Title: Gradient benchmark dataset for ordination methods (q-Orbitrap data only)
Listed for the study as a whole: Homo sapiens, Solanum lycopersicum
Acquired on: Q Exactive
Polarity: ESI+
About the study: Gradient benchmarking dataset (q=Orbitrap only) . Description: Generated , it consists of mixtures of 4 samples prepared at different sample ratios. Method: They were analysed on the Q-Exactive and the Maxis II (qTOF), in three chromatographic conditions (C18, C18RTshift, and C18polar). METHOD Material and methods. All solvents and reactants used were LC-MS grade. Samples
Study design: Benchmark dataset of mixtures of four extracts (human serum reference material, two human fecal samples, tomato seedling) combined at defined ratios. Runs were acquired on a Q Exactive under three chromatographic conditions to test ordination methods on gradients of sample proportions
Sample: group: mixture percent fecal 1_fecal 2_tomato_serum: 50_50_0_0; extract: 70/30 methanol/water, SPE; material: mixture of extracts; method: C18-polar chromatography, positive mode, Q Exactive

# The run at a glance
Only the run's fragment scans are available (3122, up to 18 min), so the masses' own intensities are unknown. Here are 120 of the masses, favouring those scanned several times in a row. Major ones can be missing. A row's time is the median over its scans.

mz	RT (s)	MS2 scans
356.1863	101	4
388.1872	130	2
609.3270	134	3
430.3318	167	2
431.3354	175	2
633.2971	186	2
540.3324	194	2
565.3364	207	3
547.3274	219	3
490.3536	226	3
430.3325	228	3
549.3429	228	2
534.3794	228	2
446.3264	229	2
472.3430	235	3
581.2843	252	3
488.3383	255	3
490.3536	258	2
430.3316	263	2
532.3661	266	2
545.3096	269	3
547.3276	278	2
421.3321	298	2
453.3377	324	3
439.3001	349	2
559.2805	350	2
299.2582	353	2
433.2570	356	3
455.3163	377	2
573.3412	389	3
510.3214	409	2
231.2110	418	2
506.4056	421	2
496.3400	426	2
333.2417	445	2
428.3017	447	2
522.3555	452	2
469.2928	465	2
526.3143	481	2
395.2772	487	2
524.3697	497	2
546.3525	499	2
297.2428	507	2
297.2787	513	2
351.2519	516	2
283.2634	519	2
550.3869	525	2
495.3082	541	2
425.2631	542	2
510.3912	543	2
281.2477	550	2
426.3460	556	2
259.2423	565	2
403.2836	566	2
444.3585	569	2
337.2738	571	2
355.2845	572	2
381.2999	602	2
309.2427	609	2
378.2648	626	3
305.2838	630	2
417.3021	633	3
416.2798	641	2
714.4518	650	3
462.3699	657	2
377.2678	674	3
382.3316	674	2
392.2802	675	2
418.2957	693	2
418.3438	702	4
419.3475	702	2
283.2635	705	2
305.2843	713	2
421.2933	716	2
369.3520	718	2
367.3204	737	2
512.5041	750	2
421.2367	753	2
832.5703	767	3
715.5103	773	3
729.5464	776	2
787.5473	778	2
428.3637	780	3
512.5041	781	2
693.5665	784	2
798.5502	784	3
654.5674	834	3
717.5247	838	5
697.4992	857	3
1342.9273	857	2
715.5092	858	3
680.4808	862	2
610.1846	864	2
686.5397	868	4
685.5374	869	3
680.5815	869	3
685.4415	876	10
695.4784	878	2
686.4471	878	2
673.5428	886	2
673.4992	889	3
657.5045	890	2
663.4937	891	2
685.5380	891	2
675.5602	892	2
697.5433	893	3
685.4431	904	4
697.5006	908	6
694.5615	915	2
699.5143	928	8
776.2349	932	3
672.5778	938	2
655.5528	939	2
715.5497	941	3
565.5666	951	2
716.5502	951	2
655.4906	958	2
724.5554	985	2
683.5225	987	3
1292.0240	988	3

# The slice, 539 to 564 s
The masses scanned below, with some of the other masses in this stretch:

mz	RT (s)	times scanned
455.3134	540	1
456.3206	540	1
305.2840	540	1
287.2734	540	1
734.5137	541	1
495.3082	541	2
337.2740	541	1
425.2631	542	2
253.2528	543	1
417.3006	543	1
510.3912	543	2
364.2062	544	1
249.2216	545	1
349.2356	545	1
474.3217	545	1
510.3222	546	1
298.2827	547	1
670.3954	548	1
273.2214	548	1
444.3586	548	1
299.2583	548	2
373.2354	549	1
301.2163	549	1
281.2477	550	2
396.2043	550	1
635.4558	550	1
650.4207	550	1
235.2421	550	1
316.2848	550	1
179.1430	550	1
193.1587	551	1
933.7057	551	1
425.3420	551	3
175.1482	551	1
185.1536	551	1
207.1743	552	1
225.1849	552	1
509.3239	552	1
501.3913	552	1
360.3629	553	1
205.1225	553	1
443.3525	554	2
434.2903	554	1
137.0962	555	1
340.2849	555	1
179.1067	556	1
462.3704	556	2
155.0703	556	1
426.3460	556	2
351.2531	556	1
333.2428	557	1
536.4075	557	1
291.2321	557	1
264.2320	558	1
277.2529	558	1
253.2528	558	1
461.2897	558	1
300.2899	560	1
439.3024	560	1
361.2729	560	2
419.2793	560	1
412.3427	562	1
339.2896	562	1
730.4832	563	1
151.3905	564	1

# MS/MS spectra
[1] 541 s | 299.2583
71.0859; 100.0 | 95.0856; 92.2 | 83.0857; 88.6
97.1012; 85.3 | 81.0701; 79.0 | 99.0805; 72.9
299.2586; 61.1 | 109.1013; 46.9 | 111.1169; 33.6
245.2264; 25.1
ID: Composition C18H35O3+; not identified further.
Peaks:
- 71.0859 C5H11+
- 81.0701 C6H9+
- 83.0857 C6H11+
- 95.0856 C7H11+
- 97.1012 C7H13+
- 99.0805 C6H11O+
- 109.1013 C8H13+
- 111.1169 C8H15+
- 245.2264 C18H29+
- 299.2586 precursor

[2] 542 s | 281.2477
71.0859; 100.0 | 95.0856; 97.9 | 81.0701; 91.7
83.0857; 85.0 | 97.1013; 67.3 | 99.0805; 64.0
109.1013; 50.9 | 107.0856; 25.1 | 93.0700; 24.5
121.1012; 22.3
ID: Composition C18H33O2+; not identified further. Likely class: Fatty Acyls.
Peaks:
- 71.0859 C5H11+
- 81.0701 C6H9+
- 83.0857 C6H11+
- 93.0700 C7H9+
- 95.0856 C7H11+
- 97.1013 C7H13+
- 99.0805 C6H11O+
- 107.0856 C8H11+
- 109.1013 C8H13+

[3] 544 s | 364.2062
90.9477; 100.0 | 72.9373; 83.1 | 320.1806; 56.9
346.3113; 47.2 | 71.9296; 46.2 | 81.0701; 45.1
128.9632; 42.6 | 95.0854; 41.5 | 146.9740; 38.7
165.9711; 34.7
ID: Low-mass fragments fit 95.0854 C7H11+, 81.0701 C6H9+. Formula: undetermined. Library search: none.

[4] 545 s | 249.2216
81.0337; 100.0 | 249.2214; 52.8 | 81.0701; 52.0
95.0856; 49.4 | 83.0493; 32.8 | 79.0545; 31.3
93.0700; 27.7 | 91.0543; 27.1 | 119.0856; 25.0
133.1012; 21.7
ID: Composition C17H29O+; not identified further.
Peaks:
- 79.0545 C6H7+
- 81.0337 C5H5O+
- 81.0701 C6H9+
- 83.0493 C5H7O+
- 91.0543 C7H7+
- 93.0700 C7H9+
- 95.0856 C7H11+
- 119.0856 C9H11+
- 133.1012 C10H13+
- 249.2214 precursor

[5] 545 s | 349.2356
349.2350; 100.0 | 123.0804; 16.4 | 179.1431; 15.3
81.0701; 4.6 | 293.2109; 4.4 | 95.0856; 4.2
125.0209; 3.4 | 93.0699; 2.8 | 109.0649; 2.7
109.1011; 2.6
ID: Best ion formula, uncertain: C19H34NaO4+.
Peaks:
- 81.0701 C6H9+
- 93.0699 C7H9+
- 95.0856 C7H11+
- 109.0649 C7H9O+
- 109.1011 C8H13+
- 123.0804 C8H11O+
- 125.0209 C4H6NaO3+
- 179.1431 C12H19O+
- 293.2109 C18H29O3+
- 349.2350 precursor

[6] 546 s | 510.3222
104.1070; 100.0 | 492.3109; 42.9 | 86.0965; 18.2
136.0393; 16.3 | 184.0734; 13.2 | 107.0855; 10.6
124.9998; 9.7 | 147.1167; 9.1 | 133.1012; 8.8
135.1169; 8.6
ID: Best ion formula, uncertain: C31H44NO5+.
Peaks:
- 86.0965 C5H12N+
- 104.1070 C5H14NO+
- 107.0855 C8H11+
- 133.1012 C10H13+
- 136.0393 C7H6NO2+
- 147.1167 C11H15+
- 492.3109 C31H42NO4+

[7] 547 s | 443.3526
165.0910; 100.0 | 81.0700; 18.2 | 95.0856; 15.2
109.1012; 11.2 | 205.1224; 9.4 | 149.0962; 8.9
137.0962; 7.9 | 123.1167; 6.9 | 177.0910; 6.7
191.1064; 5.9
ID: Composition C29H47O3+; not identified further.
Peaks:
- 81.0700 C6H9+
- 95.0856 C7H11+
- 109.1012 C8H13+
- 123.1167 C9H15+
- 137.0962 C9H13O+
- 149.0962 C10H13O+
- 165.0910 C10H13O2+
- 177.0910 C11H13O2+
- 191.1064 C12H15O2+
- 205.1224 C13H17O2+

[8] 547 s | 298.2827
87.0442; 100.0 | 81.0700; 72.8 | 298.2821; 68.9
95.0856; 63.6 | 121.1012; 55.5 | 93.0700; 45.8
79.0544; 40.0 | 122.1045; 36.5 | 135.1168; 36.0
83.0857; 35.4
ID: Tentatively the lipid FA 18:1 methyl ester (C19H36O2, [M+H]+). The selected precursor is its M+1 isotope peak.

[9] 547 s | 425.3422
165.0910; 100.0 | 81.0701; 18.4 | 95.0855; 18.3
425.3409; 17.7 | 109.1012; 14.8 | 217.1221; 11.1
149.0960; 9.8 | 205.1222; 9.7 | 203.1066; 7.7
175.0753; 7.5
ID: Ion C29H45O2+, likely [M+H]+ of C29H44O2; structure open. Likely class: Prenol lipids.
Peaks:
- 81.0701 C6H9+
- 95.0855 C7H11+
- 109.1012 C8H13+
- 149.0960 C10H13O+
- 165.0910 C10H13O2+
- 175.0753 C11H11O2+
- 203.1066 C13H15O2+
- 205.1222 C13H17O2+
- 217.1221 C14H17O2+
- 425.3409 precursor
Candidates for C29H44O2 [M+H]+, with the chance of each:
- alpha-Tocotrienol, CC(C)=CCCC(C)=CCCC(C)=CCCC1(C)CCc2c(C)c(O)c(C)c(C)c2O1, p=0.55
- C=CC(=C(C)CCC=C(C)CCCC(C)C)C1(C)CCc2c(C)c(O)c(C)c(C)c2O1, p=0.03
- none of these, p=0.42

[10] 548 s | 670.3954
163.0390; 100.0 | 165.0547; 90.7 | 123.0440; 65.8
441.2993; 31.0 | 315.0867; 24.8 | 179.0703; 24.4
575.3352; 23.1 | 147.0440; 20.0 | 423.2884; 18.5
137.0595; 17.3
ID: Ranked ion formulas (unconfirmed): C38H56NO9+ 0.74. Top candidate: [M+H]+ of C38H55NO9. Assuming C38H56NO9+: fragments: 575.3352 C36H47O6+, 441.2993 C28H41O4+, 423.2884 C28H39O3+, 315.0867 C17H15O6+, 179.0703 C10H11O3+, 165.0547 C9H9O3+, 163.0390 C9H7O3+, 147.0440 C9H7O2+, 137.0595 C8H9O2+, 123.0440 C7H7O2+. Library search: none.

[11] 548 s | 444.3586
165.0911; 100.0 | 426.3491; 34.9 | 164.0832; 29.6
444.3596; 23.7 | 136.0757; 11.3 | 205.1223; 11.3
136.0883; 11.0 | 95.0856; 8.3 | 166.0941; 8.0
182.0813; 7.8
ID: Precursor ion composition C27H46N3O2+; no structure assigned.
Peaks:
- 95.0856 C7H11+
- 136.0757 C8H10NO+
- 136.0883 C9H12O+•
- 164.0832 C10H12O2+•
- 165.0911 C10H13O2+
- 205.1223 C13H17O2+
- 426.3491 C27H44N3O+
- 444.3596 precursor

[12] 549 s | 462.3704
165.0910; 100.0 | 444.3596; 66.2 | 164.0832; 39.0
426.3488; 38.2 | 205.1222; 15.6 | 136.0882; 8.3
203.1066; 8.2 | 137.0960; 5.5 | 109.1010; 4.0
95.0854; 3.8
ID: Precursor loses H2O to 444.3596, 2 H2O to 426.3488. Ranked ion formulas (unconfirmed): C25H53NO4P+ 0.78; C27H48N3O3+ 0.15. Top candidate: [M+H]+ of C25H52NO4P. Assuming C25H53NO4P+: assigned ions: 444.3596 C25H51NO3P+, 137.0960 C9H13O+, 109.1010 C8H13+. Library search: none.

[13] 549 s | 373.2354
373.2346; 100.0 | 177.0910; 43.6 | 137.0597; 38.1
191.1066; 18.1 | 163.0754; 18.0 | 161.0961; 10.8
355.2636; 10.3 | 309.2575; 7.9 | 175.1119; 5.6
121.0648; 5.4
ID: Low-mass fragments fit 121.0648 C8H9O+. Ranked ion formulas (unconfirmed): C21H34NaO4+ 0.10. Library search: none. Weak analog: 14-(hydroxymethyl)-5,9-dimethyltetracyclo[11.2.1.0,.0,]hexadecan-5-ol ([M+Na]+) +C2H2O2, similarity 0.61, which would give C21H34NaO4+.

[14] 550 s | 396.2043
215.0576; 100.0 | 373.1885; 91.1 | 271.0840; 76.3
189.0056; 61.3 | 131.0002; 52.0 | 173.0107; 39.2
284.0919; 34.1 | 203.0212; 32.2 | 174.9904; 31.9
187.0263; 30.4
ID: Reads as metal adduct ion.

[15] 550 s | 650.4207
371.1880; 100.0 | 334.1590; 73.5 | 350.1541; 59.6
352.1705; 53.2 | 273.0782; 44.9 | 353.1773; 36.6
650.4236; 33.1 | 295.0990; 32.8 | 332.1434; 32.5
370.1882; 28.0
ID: Ranked ion formulas (unconfirmed): C43H56NO4+ 0.78. Top candidate: [M+H]+ of C43H55NO4. Assuming C43H56NO4+: peaks explained: 352.1705 C25H22NO+, 350.1541 C25H20NO+, 334.1590 C25H20N+, 332.1434 C25H18N+. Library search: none.

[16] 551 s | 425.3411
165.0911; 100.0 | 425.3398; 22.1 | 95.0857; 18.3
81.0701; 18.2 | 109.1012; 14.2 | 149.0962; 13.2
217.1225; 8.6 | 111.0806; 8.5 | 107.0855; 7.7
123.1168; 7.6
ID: Ion C29H45O2+, likely [M+H]+ of C29H44O2; structure open. Likely class: Prenol lipids.
Peaks:
- 81.0701 C6H9+
- 95.0857 C7H11+
- 107.0855 C8H11+
- 109.1012 C8H13+
- 111.0806 C7H11O+
- 123.1168 C9H15+
- 149.0962 C10H13O+
- 165.0911 C10H13O2+
- 217.1225 C14H17O2+
- 425.3398 precursor
Candidates for C29H44O2 [M+H]+, with the chance of each:
- alpha-Tocotrienol, CC(C)=CCCC(C)=CCCC(C)=CCCC1(C)CCc2c(C)c(O)c(C)c(C)c2O1, p=0.55
- C=CC(=C(C)CCC=C(C)CCCC(C)C)C1(C)CCc2c(C)c(O)c(C)c(C)c2O1, p=0.03
- none of these, p=0.42

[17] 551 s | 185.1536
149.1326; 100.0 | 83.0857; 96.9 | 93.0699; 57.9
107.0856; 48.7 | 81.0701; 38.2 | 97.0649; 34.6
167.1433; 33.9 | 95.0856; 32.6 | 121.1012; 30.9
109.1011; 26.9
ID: Likely delta-Undecalactone, CCCCCCC1CCCC(=O)O1 or a close isomer (C11H20O2, [M+H]+). Likely class: Lactones.
Peaks:
- 81.0701 C6H9+
- 83.0857 C6H11+
- 93.0699 C7H9+
- 95.0856 C7H11+
- 97.0649 C6H9O+
- 107.0856 C8H11+
- 109.1011 C8H13+
- 149.1326 C11H17+
- 167.1433 C11H19O+
Candidates, with the chance of each:
- delta-Undecalactone, CCCCCCC1CCCC(=O)O1 as [M+H]+, p=0.12
- 3S-hydroxy-undecanoic acid, CCCCCCCCC(O)CC(=O)O as [M+H-H2O]+, p=0.05
- gamma-Undecalactone, CCCCCCCC1CCC(=O)O1 as [M+H]+, p=0.05
- CCCCCCC1(C)CCC(=O)O1 as [M+H]+, p=0.04
- none of these, p=0.74

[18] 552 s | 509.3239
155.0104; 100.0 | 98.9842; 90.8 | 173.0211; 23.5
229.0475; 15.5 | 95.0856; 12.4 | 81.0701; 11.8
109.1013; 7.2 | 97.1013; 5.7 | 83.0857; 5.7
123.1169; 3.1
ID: Tentatively the lipid LPG O-19:2 (C25H49O8P, [M+H]+).
Peaks:
- 81.0701 C6H9+
- 83.0857 C6H11+
- 95.0856 C7H11+
- 97.1013 C7H13+
- 98.9842 H4O4P+
- 109.1013 C8H13+
- 155.0104 C3H8O5P+
- 173.0211 C3H10O6P+
- 229.0475 C6H14O7P+

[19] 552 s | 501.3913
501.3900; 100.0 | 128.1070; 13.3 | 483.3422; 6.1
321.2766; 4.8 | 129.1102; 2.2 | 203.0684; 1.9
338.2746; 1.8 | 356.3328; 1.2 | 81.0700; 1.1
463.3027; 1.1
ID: Low-mass fragments fit 128.1070 C7H14NO+, 81.0700 C6H9+. Formula: undetermined. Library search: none.

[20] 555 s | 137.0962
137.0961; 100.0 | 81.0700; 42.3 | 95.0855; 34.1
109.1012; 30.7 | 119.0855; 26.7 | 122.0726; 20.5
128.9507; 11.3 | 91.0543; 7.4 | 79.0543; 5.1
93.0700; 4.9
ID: Composition C9H13O+; not identified further.
Peaks:
- 79.0543 C6H7+
- 81.0700 C6H9+
- 91.0543 C7H7+
- 93.0700 C7H9+
- 95.0855 C7H11+
- 109.1012 C8H13+
- 119.0855 C9H11+
- 122.0726 C8H10O+•
- 137.0961 precursor

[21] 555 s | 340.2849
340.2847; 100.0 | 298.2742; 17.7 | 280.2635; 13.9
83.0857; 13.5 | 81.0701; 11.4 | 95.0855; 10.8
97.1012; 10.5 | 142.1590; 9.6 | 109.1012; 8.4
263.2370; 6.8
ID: Composition C20H38NO3+; not identified further.
Peaks:
- 81.0701 C6H9+
- 83.0857 C6H11+
- 95.0855 C7H11+
- 97.1012 C7H13+
- 109.1012 C8H13+
- 142.1590 C9H20N+
- 263.2370 C18H31O+
- 280.2635 C18H34NO+
- 298.2742 C18H36NO2+
- 340.2847 precursor

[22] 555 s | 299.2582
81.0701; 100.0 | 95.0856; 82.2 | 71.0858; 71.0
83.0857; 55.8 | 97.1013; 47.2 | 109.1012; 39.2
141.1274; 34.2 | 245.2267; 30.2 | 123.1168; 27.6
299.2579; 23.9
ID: Composition C18H35O3+; not identified further. Likely class: Fatty Acyls.
Peaks:
- 71.0858 C5H11+
- 81.0701 C6H9+
- 83.0857 C6H11+
- 95.0856 C7H11+
- 97.1013 C7H13+
- 109.1012 C8H13+
- 123.1168 C9H15+
- 141.1274 C9H17O+
- 245.2267 C18H29+
- 299.2579 precursor

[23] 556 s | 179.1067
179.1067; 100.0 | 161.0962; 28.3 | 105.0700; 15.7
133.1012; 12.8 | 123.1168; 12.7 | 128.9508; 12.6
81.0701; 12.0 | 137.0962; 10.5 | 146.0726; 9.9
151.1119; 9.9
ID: Composition C11H15O2+; not identified further.
Peaks:
- 81.0701 C6H9+
- 105.0700 C8H9+
- 123.1168 C9H15+
- 133.1012 C10H13+
- 137.0962 C9H13O+
- 146.0726 C10H10O+•
- 151.1119 C10H15O+
- 161.0962 C11H13O+
- 179.1067 precursor

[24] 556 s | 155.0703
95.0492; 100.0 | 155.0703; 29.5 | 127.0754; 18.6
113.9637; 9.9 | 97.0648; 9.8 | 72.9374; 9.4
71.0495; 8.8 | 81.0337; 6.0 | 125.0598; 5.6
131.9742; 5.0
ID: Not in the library, but it fragments like 3,4-Dimethoxy-5-hydroxybenzaldehyde (COc1cc(C=O)cc(O)c1OC) offset by -27.9949 = -CO. Formula C8H10O3, [M+H]+. The formula is firmer than the structure.
Peaks:
- 95.0492 C6H7O+
- 127.0754 C7H11O2+
- 155.0703 precursor

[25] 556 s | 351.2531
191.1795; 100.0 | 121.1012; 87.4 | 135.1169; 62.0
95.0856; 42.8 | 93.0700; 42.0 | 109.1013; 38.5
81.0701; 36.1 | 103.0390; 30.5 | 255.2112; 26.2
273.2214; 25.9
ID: Ion C21H35O4+, likely [M+H]+ of C21H34O4; structure open.
Peaks:
- 81.0701 C6H9+
- 93.0700 C7H9+
- 95.0856 C7H11+
- 103.0390 C4H7O3+
- 109.1013 C8H13+
- 191.1795 C14H23+
- 255.2112 C19H27+
- 273.2214 C19H29O+

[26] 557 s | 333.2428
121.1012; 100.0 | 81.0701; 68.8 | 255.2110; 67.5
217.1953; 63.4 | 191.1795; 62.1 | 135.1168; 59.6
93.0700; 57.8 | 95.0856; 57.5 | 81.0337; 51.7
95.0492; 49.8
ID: Elutes with scan 25, and together they fit one molecule, C21H34O4, as [M+H]+ there and [M+H-H2O]+ here. So this ion is probably C21H33O3+.
Peaks:
- 81.0337 C5H5O+
- 81.0701 C6H9+
- 93.0700 C7H9+
- 95.0492 C6H7O+
- 95.0856 C7H11+
- 191.1795 C14H23+
- 217.1953 C16H25+
- 255.2110 C19H27+

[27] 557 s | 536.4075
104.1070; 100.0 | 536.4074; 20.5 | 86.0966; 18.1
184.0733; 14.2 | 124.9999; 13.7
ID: Likely the lipid LPC O-20:1 (C28H58NO6P, [M+H]+).
Peaks:
- 86.0966 C5H12N+
- 104.1070 C5H14NO+
- 124.9999 C2H6O4P+
- 184.0733 C5H15NO4P+
- 536.4074 precursor

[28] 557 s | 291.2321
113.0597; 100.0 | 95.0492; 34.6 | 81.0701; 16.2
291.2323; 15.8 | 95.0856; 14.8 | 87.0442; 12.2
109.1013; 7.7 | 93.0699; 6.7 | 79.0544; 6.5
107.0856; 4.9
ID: Composition C19H31O2+; not identified further.
Peaks:
- 79.0544 C6H7+
- 81.0701 C6H9+
- 87.0442 C4H7O2+
- 93.0699 C7H9+
- 95.0492 C6H7O+
- 95.0856 C7H11+
- 107.0856 C8H11+
- 109.1013 C8H13+
- 113.0597 C6H9O2+
- 291.2323 precursor

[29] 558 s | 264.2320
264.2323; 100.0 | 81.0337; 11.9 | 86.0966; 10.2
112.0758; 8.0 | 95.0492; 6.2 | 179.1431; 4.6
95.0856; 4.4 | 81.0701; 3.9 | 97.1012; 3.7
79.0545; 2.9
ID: Tentatively the lipid FA 12:2 amide of piperidine (C17H29NO, [M+H]+).
Peaks:
- 79.0545 C6H7+
- 81.0337 C5H5O+
- 81.0701 C6H9+
- 86.0966 C5H12N+
- 95.0492 C6H7O+
- 95.0856 C7H11+
- 97.1012 C7H13+
- 112.0758 C6H10NO+
- 179.1431 C12H19O+
- 264.2323 precursor

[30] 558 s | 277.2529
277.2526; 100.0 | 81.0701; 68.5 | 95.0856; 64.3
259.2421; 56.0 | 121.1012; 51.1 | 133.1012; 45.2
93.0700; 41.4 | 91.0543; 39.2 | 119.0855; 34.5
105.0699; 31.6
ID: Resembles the [M+H-H2O]+ spectrum of FA 18:2 (m/z 263.2369); the precursor differs by +CH2. That gives C19H33O+. Reads as one more CH2 (methylated form or homolog). Treat the relationship as a lead only.
Peaks:
- 81.0701 C6H9+
- 91.0543 C7H7+
- 93.0700 C7H9+
- 95.0856 C7H11+
- 105.0699 C8H9+
- 119.0855 C9H11+
- 133.1012 C10H13+
- 259.2421 C19H31+
- 277.2526 precursor

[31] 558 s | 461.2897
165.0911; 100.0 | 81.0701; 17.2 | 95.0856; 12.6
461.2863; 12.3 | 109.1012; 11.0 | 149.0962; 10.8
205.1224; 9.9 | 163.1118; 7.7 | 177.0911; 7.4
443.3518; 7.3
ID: Ranked ion formulas (unconfirmed): C27H41O6+ 0.64. Assuming C27H41O6+: assigned ions: 205.1224 C13H17O2+, 177.0911 C11H13O2+, 165.0911 C10H13O2+, 163.1118 C11H15O+, 149.0962 C10H13O+, 109.1012 C8H13+, 95.0856 C7H11+, 81.0701 C6H9+. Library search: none.

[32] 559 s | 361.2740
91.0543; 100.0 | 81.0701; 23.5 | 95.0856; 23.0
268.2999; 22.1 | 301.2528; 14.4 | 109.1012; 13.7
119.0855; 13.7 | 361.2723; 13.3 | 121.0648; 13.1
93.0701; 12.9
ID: Composition C23H37O3+; not identified further.
Peaks:
- 81.0701 C6H9+
- 91.0543 C7H7+
- 93.0701 C7H9+
- 95.0856 C7H11+
- 109.1012 C8H13+
- 119.0855 C9H11+
- 121.0648 C8H9O+
- 301.2528 C21H33O+
- 361.2723 precursor

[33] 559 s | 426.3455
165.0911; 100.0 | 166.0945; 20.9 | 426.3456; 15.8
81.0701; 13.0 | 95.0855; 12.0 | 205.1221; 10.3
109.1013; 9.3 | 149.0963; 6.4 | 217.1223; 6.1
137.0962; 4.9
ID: Low-mass fragments fit 149.0963 C10H13O+, 109.1013 C8H13+, 95.0855 C7H11+, 81.0701 C6H9+. Formula: undetermined. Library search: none.

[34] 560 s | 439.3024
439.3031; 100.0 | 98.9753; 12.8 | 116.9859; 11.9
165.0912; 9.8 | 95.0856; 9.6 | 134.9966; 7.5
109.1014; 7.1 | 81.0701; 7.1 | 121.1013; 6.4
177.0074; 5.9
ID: Low-mass fragments fit 165.0912 C10H13O2+, 109.1014 C8H13+, 95.0856 C7H11+, 81.0701 C6H9+. Formula: undetermined. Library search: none.

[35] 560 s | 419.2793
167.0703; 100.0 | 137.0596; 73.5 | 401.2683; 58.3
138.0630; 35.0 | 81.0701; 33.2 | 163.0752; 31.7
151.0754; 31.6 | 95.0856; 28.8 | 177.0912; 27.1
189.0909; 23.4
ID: Composition C25H39O5+; not identified further.
Peaks:
- 81.0701 C6H9+
- 95.0856 C7H11+
- 137.0596 C8H9O2+
- 151.0754 C9H11O2+
- 163.0752 C10H11O2+
- 167.0703 C9H11O3+
- 177.0912 C11H13O2+
- 189.0909 C12H13O2+
- 401.2683 C25H37O4+

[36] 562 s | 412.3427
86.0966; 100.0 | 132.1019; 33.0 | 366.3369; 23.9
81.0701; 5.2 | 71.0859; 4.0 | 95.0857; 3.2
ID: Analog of 3-hydroxyhexadecanoyl leucine (CCCCCCCCCCCCCC(O)CC(=O)NC(CC(C)C)C(=O)O); mass difference +26.0157, +C2H2. That gives C24H45NO4 ([M+H]+). Reads as C2H2 more (two carbons and a double bond). The link is tentative.
Peaks:
- 71.0859 C5H11+
- 81.0701 C6H9+
- 86.0966 C5H12N+
- 95.0857 C7H11+
- 132.1019 C6H14NO2+
- 366.3369 C23H44NO2+

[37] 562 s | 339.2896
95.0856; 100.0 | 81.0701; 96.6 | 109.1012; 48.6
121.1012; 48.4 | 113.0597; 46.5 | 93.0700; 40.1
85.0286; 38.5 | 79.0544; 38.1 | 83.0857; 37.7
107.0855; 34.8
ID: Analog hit: FA 20:2 | [M+H]+ | delta +30.0106 | +CH2O. Ion C21H39O3+, neutral C21H38O3. Treat the relationship as a lead only.
Peaks:
- 79.0544 C6H7+
- 81.0701 C6H9+
- 83.0857 C6H11+
- 93.0700 C7H9+
- 95.0856 C7H11+
- 107.0855 C8H11+
- 109.1012 C8H13+
- 113.0597 C6H9O2+

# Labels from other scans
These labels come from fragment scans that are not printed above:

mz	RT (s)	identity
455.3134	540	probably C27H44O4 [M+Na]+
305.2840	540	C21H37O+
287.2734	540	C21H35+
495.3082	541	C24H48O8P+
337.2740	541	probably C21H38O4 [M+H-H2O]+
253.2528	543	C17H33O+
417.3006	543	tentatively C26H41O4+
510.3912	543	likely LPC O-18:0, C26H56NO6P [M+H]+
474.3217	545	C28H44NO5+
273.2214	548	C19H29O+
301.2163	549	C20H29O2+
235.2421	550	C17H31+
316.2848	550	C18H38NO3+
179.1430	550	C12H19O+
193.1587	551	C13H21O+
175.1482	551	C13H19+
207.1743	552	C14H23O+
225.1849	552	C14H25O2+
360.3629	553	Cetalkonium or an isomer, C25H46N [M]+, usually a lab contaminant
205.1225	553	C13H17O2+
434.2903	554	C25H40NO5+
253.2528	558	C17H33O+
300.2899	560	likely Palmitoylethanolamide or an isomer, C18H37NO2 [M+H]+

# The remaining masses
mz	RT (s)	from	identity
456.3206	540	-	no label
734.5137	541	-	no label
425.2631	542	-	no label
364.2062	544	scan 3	no label
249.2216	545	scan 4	C17H29O+
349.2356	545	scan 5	tentatively C19H34NaO4+
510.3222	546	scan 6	tentatively C31H44NO5+
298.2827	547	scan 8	perhaps an isotope peak of C19H37O2+
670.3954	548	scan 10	no label
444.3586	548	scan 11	C27H46N3O2+
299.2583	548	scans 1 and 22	C18H35O3+
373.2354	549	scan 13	no label
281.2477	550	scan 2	C18H33O2+
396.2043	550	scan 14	probably a metal adduct ion
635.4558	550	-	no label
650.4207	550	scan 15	no label
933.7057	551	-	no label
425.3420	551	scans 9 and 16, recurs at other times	probably C29H44O2 [M+H]+ (perhaps background, or a peak's tail)
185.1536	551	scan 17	likely delta-Undecalactone or an isomer, C11H20O2 [M+H]+
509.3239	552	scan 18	tentatively LPG O-19:2, C25H49O8P [M+H]+
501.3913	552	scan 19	no label
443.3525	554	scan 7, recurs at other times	C29H47O3+ (perhaps background, or a peak's tail)
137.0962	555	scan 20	C9H13O+
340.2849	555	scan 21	C20H38NO3+
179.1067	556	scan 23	C11H15O2+
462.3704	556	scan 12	no label
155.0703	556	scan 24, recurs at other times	probably C8H10O3 [M+H]+ (perhaps background, or a peak's tail)
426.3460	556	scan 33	no label
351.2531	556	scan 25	probably C21H34O4 [M+H]+
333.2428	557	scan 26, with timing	probably [M+H-H2O]+ of the molecule that gives 351.2531 (C21H34O4)
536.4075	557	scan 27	likely LPC O-20:1, C28H58NO6P [M+H]+
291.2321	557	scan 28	C19H31O2+
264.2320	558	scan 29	tentatively FA 12:2 amide of piperidine, C17H29NO [M+H]+
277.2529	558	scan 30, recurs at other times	C19H33O+ (perhaps background, or a peak's tail)
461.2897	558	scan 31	no label
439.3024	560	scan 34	no label
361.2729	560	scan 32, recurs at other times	C23H37O3+ (perhaps background, or a peak's tail)
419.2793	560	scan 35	C25H39O5+
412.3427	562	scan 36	probably C24H45NO4 [M+H]+
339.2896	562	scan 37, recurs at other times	probably C21H38O3 [M+H]+ (perhaps background, or a peak's tail)
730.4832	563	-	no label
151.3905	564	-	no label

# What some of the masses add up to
- At 556 s, 2 masses probably come from one molecule, C21H34O4: 351.2531 [M+H]+ and 333.2428 [M+H-H2O]+.